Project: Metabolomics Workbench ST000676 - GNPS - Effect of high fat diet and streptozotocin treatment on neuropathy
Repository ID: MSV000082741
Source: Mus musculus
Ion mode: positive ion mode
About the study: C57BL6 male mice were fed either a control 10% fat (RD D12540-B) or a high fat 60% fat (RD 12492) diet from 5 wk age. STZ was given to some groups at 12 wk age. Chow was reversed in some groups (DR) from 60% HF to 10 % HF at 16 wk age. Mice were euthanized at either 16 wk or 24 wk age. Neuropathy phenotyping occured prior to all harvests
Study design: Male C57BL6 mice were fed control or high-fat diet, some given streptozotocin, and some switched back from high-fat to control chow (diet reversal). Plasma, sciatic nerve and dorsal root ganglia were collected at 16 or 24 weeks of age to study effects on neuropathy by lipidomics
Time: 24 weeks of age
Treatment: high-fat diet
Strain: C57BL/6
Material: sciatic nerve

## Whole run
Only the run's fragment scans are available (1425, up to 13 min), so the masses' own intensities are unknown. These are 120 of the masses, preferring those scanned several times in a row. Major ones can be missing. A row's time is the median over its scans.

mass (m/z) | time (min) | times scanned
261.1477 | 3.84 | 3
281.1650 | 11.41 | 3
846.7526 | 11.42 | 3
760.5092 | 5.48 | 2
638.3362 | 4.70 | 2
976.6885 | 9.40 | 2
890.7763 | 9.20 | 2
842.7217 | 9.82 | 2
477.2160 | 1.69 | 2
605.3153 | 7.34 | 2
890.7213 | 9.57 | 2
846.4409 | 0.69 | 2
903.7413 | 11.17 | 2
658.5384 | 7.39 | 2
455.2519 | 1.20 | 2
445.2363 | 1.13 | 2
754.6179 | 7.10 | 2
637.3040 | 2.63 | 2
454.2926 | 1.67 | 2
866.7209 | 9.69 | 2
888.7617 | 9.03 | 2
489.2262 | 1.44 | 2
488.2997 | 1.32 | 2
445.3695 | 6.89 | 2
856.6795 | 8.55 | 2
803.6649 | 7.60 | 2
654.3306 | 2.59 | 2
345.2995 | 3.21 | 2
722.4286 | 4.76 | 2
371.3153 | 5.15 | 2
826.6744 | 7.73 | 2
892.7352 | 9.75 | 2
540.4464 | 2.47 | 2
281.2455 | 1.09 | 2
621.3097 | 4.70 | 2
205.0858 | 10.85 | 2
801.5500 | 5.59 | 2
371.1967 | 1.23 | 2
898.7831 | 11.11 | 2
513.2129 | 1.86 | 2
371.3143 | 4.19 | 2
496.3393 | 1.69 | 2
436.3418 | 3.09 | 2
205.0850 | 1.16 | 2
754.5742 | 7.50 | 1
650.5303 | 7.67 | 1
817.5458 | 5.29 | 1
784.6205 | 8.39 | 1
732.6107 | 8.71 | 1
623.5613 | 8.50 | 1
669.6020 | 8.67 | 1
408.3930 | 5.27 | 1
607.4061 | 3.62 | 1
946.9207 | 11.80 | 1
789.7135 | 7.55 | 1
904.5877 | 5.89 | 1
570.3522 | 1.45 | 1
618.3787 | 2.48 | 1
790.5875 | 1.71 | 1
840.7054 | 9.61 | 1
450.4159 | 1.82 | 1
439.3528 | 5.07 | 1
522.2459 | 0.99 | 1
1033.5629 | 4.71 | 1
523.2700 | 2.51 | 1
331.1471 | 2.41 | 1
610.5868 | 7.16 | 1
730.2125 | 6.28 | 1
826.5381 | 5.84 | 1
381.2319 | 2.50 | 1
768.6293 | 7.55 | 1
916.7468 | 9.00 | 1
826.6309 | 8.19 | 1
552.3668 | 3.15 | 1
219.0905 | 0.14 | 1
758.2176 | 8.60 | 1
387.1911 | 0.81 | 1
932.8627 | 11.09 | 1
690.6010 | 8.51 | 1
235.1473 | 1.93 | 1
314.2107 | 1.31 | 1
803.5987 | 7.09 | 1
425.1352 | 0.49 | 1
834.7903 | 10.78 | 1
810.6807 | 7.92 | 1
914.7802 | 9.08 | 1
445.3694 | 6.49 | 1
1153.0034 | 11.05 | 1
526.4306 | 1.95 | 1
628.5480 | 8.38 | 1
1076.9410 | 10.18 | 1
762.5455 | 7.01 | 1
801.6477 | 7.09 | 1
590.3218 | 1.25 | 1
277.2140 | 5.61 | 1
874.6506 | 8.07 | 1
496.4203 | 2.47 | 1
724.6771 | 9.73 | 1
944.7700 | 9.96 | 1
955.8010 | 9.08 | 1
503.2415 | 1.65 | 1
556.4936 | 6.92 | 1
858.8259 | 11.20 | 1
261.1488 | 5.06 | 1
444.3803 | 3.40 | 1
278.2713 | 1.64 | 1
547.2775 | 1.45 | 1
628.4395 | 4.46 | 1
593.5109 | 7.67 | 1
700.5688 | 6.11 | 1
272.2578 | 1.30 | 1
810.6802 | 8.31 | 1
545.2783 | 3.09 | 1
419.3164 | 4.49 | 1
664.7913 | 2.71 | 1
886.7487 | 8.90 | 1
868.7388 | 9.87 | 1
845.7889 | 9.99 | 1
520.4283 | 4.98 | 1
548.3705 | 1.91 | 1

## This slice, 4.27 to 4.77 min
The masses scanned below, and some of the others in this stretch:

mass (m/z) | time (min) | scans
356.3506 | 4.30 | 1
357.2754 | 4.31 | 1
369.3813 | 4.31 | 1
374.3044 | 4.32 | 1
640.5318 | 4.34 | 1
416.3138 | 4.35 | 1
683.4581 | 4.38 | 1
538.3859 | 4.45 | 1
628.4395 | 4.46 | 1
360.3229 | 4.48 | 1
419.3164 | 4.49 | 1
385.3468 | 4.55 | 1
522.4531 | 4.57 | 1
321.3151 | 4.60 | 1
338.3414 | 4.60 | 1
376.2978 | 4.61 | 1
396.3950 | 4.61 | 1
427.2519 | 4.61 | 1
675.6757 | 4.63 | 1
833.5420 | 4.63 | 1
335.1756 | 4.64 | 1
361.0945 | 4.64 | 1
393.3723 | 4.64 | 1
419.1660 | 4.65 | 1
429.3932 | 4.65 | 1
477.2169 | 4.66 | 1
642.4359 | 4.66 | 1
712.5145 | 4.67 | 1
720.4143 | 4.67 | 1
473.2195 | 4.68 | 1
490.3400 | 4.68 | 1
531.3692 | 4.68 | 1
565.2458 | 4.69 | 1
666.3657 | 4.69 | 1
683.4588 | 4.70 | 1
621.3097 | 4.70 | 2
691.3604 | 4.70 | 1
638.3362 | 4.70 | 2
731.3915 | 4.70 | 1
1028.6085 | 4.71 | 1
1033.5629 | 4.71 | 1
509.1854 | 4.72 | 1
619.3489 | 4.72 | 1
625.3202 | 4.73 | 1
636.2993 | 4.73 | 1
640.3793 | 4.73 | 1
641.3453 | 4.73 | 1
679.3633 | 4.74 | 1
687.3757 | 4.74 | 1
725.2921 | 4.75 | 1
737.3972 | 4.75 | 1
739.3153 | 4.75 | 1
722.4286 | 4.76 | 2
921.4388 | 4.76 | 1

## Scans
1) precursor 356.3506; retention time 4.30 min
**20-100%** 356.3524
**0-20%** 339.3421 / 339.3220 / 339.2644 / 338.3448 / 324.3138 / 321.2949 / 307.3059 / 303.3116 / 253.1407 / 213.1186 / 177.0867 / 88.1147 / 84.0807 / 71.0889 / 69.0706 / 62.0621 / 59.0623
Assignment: Composition C22H46NO2+; not identified further.

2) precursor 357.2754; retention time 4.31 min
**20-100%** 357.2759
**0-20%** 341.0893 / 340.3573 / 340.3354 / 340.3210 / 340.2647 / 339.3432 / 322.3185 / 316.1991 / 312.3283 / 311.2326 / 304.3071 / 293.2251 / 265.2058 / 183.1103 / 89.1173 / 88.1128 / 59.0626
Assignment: Losses from the precursor: C2H6O to 311.2326. Fragments with one fitting formula: 88.1128 C5H14N+. No formula scored well. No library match.

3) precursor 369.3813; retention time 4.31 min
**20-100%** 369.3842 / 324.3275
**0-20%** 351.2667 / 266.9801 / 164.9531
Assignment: Formula candidates: C23H49N2O+ 0.10. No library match.

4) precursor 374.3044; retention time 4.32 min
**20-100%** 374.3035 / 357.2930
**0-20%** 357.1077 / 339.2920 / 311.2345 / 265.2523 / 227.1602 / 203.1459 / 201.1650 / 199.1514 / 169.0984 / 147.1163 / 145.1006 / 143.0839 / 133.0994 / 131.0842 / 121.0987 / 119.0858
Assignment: Tentative composition C24H40NO2+.

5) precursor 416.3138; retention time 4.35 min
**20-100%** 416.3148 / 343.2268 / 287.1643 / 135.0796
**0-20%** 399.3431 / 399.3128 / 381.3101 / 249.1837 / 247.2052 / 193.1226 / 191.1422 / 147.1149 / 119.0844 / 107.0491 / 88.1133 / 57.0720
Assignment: Composition C26H42NO3+; not identified further. Likely class: Benzene and substituted derivatives.
Peak formulas, by exact mass:
416.3148 = C26H42NO3+ (precursor)
343.2268 = C22H31O3+
287.1643 = C18H23O3+
249.1837 = C16H25O2+
247.2052 = C17H27O+
193.1226 = C12H17O2+
191.1422 = C13H19O+
135.0796 = C9H11O+
119.0844 = C9H11+
107.0491 = C7H7O+
Possible structures for C26H38O3 [M+NH4]+ (probability):
CC(C)(C)c1ccc(OCCCOCCCOc2ccc(C(C)(C)C)cc2)cc1 (in silico), p=0.11
other, p=0.89

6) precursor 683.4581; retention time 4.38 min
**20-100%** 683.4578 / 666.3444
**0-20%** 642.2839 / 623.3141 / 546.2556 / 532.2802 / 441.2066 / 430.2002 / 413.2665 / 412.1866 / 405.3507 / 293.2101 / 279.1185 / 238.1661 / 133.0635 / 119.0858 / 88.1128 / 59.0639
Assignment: Fragments with one fitting formula: 119.0858 C9H11+, 88.1128 C5H14N+. No formula scored well. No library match.

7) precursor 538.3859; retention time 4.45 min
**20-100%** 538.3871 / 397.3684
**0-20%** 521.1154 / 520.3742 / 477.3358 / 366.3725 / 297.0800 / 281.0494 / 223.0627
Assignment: Fragments are those of a lysophosphatidylethanolamine. Mass fits LPE 22:0, C27H56NO7P, as [M+H]+. The spectrum gives chain length, not branching or attachment site.
Peak formulas, by exact mass:
538.3871 = C27H57NO7P+ (precursor)
520.3742 = C27H55NO6P+
477.3358 = C25H50O6P+
397.3684 = C25H49O3+
366.3725 = C24H48NO+

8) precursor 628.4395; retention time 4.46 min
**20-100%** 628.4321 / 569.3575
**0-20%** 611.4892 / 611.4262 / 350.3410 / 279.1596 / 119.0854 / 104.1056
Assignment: Fragments with one fitting formula: 119.0854 C9H11+, 104.1056 C5H14NO+. No formula scored well. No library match.

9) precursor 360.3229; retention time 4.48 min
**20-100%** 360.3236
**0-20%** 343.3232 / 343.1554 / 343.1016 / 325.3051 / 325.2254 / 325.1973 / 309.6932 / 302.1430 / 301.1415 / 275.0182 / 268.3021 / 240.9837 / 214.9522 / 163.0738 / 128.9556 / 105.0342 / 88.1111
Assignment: Composition C22H43NNaO+; not identified further. This ion alone may not settle the call.

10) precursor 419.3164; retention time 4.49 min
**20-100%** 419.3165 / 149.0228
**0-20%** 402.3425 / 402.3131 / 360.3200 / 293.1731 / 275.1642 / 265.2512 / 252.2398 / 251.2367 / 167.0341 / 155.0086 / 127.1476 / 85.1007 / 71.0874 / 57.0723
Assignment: Likely Diisononyl phthalate, CC(C)CCCCCCOC(=O)c1ccccc1C(=O)OCCCCCCC(C)C or a close isomer (C26H42O4, [M+H]+). Likely class: Benzene and substituted derivatives.
Peak formulas, by exact mass:
419.3165 = C26H43O4+ (precursor)
293.1731 = C17H25O4+
275.1642 = C17H23O3+
265.2512 = C18H33O+
251.2367 = C17H31O+
167.0341 = C8H7O4+
149.0228 = C8H5O3+
127.1476 = C9H19+
85.1007 = C6H13+

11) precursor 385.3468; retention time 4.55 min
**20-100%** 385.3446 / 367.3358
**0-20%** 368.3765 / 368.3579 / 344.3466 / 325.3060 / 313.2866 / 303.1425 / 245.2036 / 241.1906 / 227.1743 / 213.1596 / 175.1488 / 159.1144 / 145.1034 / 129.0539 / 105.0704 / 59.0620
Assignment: C27H45O+; most likely C27H44O as [M+H]+. No structure assigned. Likely class: Steroids and steroid derivatives.
Peak formulas, by exact mass:
385.3446 = C27H45O+ (precursor)
367.3358 = C27H43+
313.2866 = C23H37+
175.1488 = C13H19+
105.0704 = C8H9+
Possible structures for C27H44O [M+H]+ (probability):
Previtamin D3, CC1=C(C=CC2=CCCC3(C)C2CCC3C(C)CCCC(C)C)CC(O)CC1, p=0.10
9,10-seco-5(10),6,7-cholestatrien-3-ol, CC1=C(C=C=C2CCCC3(C)C2CCC3C(C)CCCC(C)C)CC(O)CC1, p=0.08
CC(C)CCCC(C)C1CCC2C3=CC=C4CCCC(O)C4(C)C3CCC21C, p=0.03
other, p=0.79

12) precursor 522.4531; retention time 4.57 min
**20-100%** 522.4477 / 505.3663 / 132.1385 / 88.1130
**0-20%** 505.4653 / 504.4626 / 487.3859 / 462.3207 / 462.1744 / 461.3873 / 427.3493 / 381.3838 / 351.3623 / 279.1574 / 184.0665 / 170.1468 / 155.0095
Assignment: Fragments with one fitting formula: 132.1385 C7H18NO+, 88.1130 C5H14N+. No formula scored well. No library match.

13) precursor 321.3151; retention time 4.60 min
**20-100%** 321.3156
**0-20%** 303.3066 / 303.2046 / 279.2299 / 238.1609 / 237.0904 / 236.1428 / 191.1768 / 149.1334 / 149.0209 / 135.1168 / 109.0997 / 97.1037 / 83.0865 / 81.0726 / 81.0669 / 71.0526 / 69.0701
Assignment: C22H41O+; most likely C22H40O as [M+H]+. No structure assigned.

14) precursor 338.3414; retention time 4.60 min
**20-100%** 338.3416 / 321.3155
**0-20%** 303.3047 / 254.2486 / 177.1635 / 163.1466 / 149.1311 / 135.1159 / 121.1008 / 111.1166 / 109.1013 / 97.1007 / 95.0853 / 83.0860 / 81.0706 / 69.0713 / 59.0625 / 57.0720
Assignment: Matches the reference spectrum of FA 22:1 amide: C22H43NO, ion [M+H]+. Belongs to fatty acid amide.
Peak formulas, by exact mass:
338.3416 = C22H44NO+ (precursor)
321.3155 = C22H41O+
303.3047 = C22H39+
254.2486 = C16H32NO+
177.1635 = C13H21+
163.1466 = C12H19+
149.1311 = C11H17+
135.1159 = C10H15+
121.1008 = C9H13+
111.1166 = C8H15+
109.1013 = C8H13+
97.1007 = C7H13+
95.0853 = C7H11+
83.0860 = C6H11+
81.0706 = C6H9+

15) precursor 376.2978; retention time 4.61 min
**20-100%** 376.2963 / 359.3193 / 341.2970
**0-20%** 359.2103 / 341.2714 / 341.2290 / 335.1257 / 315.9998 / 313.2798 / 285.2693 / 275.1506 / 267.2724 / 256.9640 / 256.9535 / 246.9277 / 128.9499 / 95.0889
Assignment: Appears at about the same time as scan 14, and the two masses fit one molecule, C22H43NO, as [M+H]+ there and [M+K]+ here. That would make the ion C22H43KNO+.

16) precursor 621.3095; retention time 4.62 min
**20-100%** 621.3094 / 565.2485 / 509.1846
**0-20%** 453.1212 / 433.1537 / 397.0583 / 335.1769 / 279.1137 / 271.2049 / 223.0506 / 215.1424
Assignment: C33H51O7P2+; most likely C33H50O7P2 as [M+H]+. No structure assigned. Likely class: Benzene and substituted derivatives.
Peak formulas, by exact mass:
621.3094 = C33H51O7P2+ (precursor)
565.2485 = C29H43O7P2+
509.1846 = C25H35O7P2+
453.1212 = C21H27O7P2+
433.1537 = C19H31O7P2+
397.0583 = C17H19O7P2+
279.1137 = C15H20O3P+
271.2049 = C19H27O+
223.0506 = C11H12O3P+
215.1424 = C15H19O+

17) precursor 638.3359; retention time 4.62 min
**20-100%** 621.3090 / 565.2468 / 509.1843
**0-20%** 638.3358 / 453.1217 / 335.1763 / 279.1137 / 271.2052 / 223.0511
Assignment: Comes out with scan 16, and together they fit one molecule, C33H50O7P2, as [M+H]+ there and [M+NH4]+ here. The ion is then C33H54NO7P2+.
Peak formulas, by exact mass:
638.3358 = C33H54NO7P2+ (precursor)
621.3090 = C33H51O7P2+
565.2468 = C29H43O7P2+
509.1843 = C25H35O7P2+
453.1217 = C21H27O7P2+
279.1137 = C15H20O3P+
271.2052 = C19H27O+
223.0511 = C11H12O3P+
Possible structures for C33H50O7P2 [M+NH4]+ (probability):
CC(C)(C)c1ccc(OP2OCC3(CO2)COP(=O)(Oc2ccc(C(C)(C)C)cc2C(C)(C)C)OC3)c(C(C)(C)C)c1, p=0.39
other, p=0.61

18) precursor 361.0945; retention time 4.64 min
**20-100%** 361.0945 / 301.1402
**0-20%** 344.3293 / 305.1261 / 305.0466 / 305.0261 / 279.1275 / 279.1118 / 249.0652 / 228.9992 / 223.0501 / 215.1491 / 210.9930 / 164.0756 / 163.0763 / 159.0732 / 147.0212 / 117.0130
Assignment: No formula scored well. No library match.

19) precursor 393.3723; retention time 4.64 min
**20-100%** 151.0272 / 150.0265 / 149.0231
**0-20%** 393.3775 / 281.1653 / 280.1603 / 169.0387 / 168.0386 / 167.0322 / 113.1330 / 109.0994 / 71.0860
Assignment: Tentative composition C26H49O2+. This ion alone may not settle the call. Some main peaks are unassigned, so the spectrum may be mixed.

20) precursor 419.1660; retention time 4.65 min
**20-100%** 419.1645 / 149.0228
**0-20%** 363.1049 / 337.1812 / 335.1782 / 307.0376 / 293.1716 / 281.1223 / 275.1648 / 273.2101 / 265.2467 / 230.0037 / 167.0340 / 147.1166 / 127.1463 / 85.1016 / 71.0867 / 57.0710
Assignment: Losses from the precursor: C4H8 to 363.1049. Fragments with one fitting formula: 147.1166 C11H15+, 85.1016 C6H13+. No formula scored well. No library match.

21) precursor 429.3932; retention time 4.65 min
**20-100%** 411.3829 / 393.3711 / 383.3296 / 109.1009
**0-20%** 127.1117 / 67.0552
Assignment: C26H53O4+; most likely C26H52O4 as [M+H]+. No structure assigned. Likely class: Fatty Acyls.
Peak formulas, by exact mass:
411.3829 = C26H51O3+
393.3711 = C26H49O2+
127.1117 = C8H15O+
109.1009 = C8H13+

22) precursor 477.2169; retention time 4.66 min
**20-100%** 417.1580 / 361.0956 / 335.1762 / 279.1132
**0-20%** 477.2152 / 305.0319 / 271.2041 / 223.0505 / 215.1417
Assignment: Formula candidates: C31H29N2O3+ 0.08. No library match.

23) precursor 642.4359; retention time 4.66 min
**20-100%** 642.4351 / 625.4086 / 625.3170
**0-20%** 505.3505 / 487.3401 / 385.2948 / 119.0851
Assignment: Losses from the precursor: NH3 to 625.4086. Formula candidates: C38H60NO7+ 0.73. The first would be C38H56O7 as [M+NH4]+. Under C38H60NO7+: fragment formulas: 625.4086 C38H57O7+, 505.3505 C30H49O6+, 487.3401 C30H47O5+, 385.2948 C22H41O5+, 119.0851 C9H11+. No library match.

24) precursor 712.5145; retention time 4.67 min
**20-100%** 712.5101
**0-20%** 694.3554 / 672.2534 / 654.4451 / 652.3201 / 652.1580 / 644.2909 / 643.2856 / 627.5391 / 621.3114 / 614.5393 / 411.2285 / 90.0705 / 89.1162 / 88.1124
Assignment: Losses from the precursor: H3PO4 to 614.5393. Fragments with one fitting formula: 88.1124 C5H14N+. No formula scored well. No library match.

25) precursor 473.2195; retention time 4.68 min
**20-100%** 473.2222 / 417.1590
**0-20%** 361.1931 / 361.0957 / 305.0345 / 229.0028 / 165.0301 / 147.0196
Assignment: Formula candidates: C23H39O6P2+ 0.16. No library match.

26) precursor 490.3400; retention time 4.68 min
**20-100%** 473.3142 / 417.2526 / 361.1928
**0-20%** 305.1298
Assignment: Tentative composition C29H49NO3P+.
Peak formulas, by exact mass:
473.3142 = C29H46O3P+
417.2526 = C25H38O3P+
361.1928 = C21H30O3P+
305.1298 = C17H22O3P+

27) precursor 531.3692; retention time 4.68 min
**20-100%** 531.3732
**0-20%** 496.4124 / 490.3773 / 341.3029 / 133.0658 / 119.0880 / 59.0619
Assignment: Tentative composition C31H52N2O3P+. This ion alone may not settle the call.

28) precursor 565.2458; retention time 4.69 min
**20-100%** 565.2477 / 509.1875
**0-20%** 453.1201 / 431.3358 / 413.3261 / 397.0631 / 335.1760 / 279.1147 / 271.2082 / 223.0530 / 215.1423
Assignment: Tentative composition C29H43O7P2+.
Peak formulas, by exact mass:
565.2477 = C29H43O7P2+ (precursor)
509.1875 = C25H35O7P2+
453.1201 = C21H27O7P2+
215.1423 = C15H19O+

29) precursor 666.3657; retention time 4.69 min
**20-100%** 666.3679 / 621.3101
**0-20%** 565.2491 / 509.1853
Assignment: Losses from the precursor: C2H7N to 621.3101. Formula candidates: C35H58NO7P2+ 0.08. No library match.

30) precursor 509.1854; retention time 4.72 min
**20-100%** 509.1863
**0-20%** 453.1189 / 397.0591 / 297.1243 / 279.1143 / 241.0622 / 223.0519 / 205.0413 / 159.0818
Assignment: Reads as metal adduct ion.

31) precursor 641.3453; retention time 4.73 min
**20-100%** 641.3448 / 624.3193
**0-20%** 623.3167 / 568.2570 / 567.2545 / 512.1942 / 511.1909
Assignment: Losses from the precursor: NH3 to 624.3193. Formula candidates: C28H53N2O14+ 0.10. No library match.

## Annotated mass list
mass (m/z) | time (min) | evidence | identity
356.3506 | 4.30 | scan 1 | probably C22H46NO2+
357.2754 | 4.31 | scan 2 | unknown
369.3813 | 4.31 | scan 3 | unknown
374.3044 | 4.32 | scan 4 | tentatively C24H40NO2+
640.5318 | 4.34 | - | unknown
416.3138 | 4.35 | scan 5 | C26H42NO3+
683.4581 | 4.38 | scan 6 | unknown
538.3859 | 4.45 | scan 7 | LPE 22:0, C27H56NO7P [M+H]+
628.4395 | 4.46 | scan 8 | unknown
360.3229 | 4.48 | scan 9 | probably C22H43NNaO+
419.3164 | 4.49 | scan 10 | likely Diisononyl phthalate or an isomer, C26H42O4 [M+H]+, usually a lab contaminant
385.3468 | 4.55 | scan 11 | probably C27H44O [M+H]+
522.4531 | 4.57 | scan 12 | unknown
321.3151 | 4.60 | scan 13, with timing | probably [M+H-NH3]+ of the molecule that gives 338.3414 (putatively FA 22:1 amide), usually a lab contaminant
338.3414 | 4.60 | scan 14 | putatively FA 22:1 amide, C22H43NO [M+H]+, usually a lab contaminant
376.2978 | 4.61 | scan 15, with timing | probably [M+K]+ of the molecule that gives 338.3414 (putatively FA 22:1 amide), usually a lab contaminant
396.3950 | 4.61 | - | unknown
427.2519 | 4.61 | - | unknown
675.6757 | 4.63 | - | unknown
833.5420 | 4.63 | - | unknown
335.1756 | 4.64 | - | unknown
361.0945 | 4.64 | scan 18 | unknown
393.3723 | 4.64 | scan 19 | tentatively C26H49O2+ (the spectrum may be mixed)
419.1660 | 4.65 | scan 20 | unknown
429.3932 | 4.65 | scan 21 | probably C26H52O4 [M+H]+
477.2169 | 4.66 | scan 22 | unknown
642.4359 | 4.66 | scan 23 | unknown
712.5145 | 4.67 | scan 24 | unknown
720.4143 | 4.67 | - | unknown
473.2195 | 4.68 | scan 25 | unknown
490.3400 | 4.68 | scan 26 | tentatively C29H49NO3P+
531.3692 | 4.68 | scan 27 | tentatively C31H52N2O3P+
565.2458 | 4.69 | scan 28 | tentatively C29H43O7P2+
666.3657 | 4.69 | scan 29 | unknown
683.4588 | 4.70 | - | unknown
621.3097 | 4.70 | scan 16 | probably C33H50O7P2 [M+H]+
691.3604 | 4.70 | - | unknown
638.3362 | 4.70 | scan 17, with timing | probably [M+NH4]+ of the molecule that gives 621.3097 (C33H50O7P2)
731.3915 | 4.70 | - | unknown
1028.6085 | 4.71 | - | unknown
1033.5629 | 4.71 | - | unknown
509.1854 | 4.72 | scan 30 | probably a metal adduct ion
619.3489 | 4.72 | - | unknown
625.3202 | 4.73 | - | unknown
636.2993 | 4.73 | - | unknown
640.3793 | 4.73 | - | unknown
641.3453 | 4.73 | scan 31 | unknown
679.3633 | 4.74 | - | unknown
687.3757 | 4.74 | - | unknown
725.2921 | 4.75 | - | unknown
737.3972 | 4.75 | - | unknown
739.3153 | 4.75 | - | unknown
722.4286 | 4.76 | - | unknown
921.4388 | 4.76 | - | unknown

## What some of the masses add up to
- At 4.60 min, 3 masses probably come from one molecule, putatively FA 22:1 amide (C22H43NO), usually a lab contaminant: 338.3414 [M+H]+, 376.2978 [M+K]+ and 321.3151 [M+H-NH3]+.
- At 4.70 min, 2 masses probably come from one molecule, C33H50O7P2: 621.3097 [M+H]+ and 638.3362 [M+NH4]+.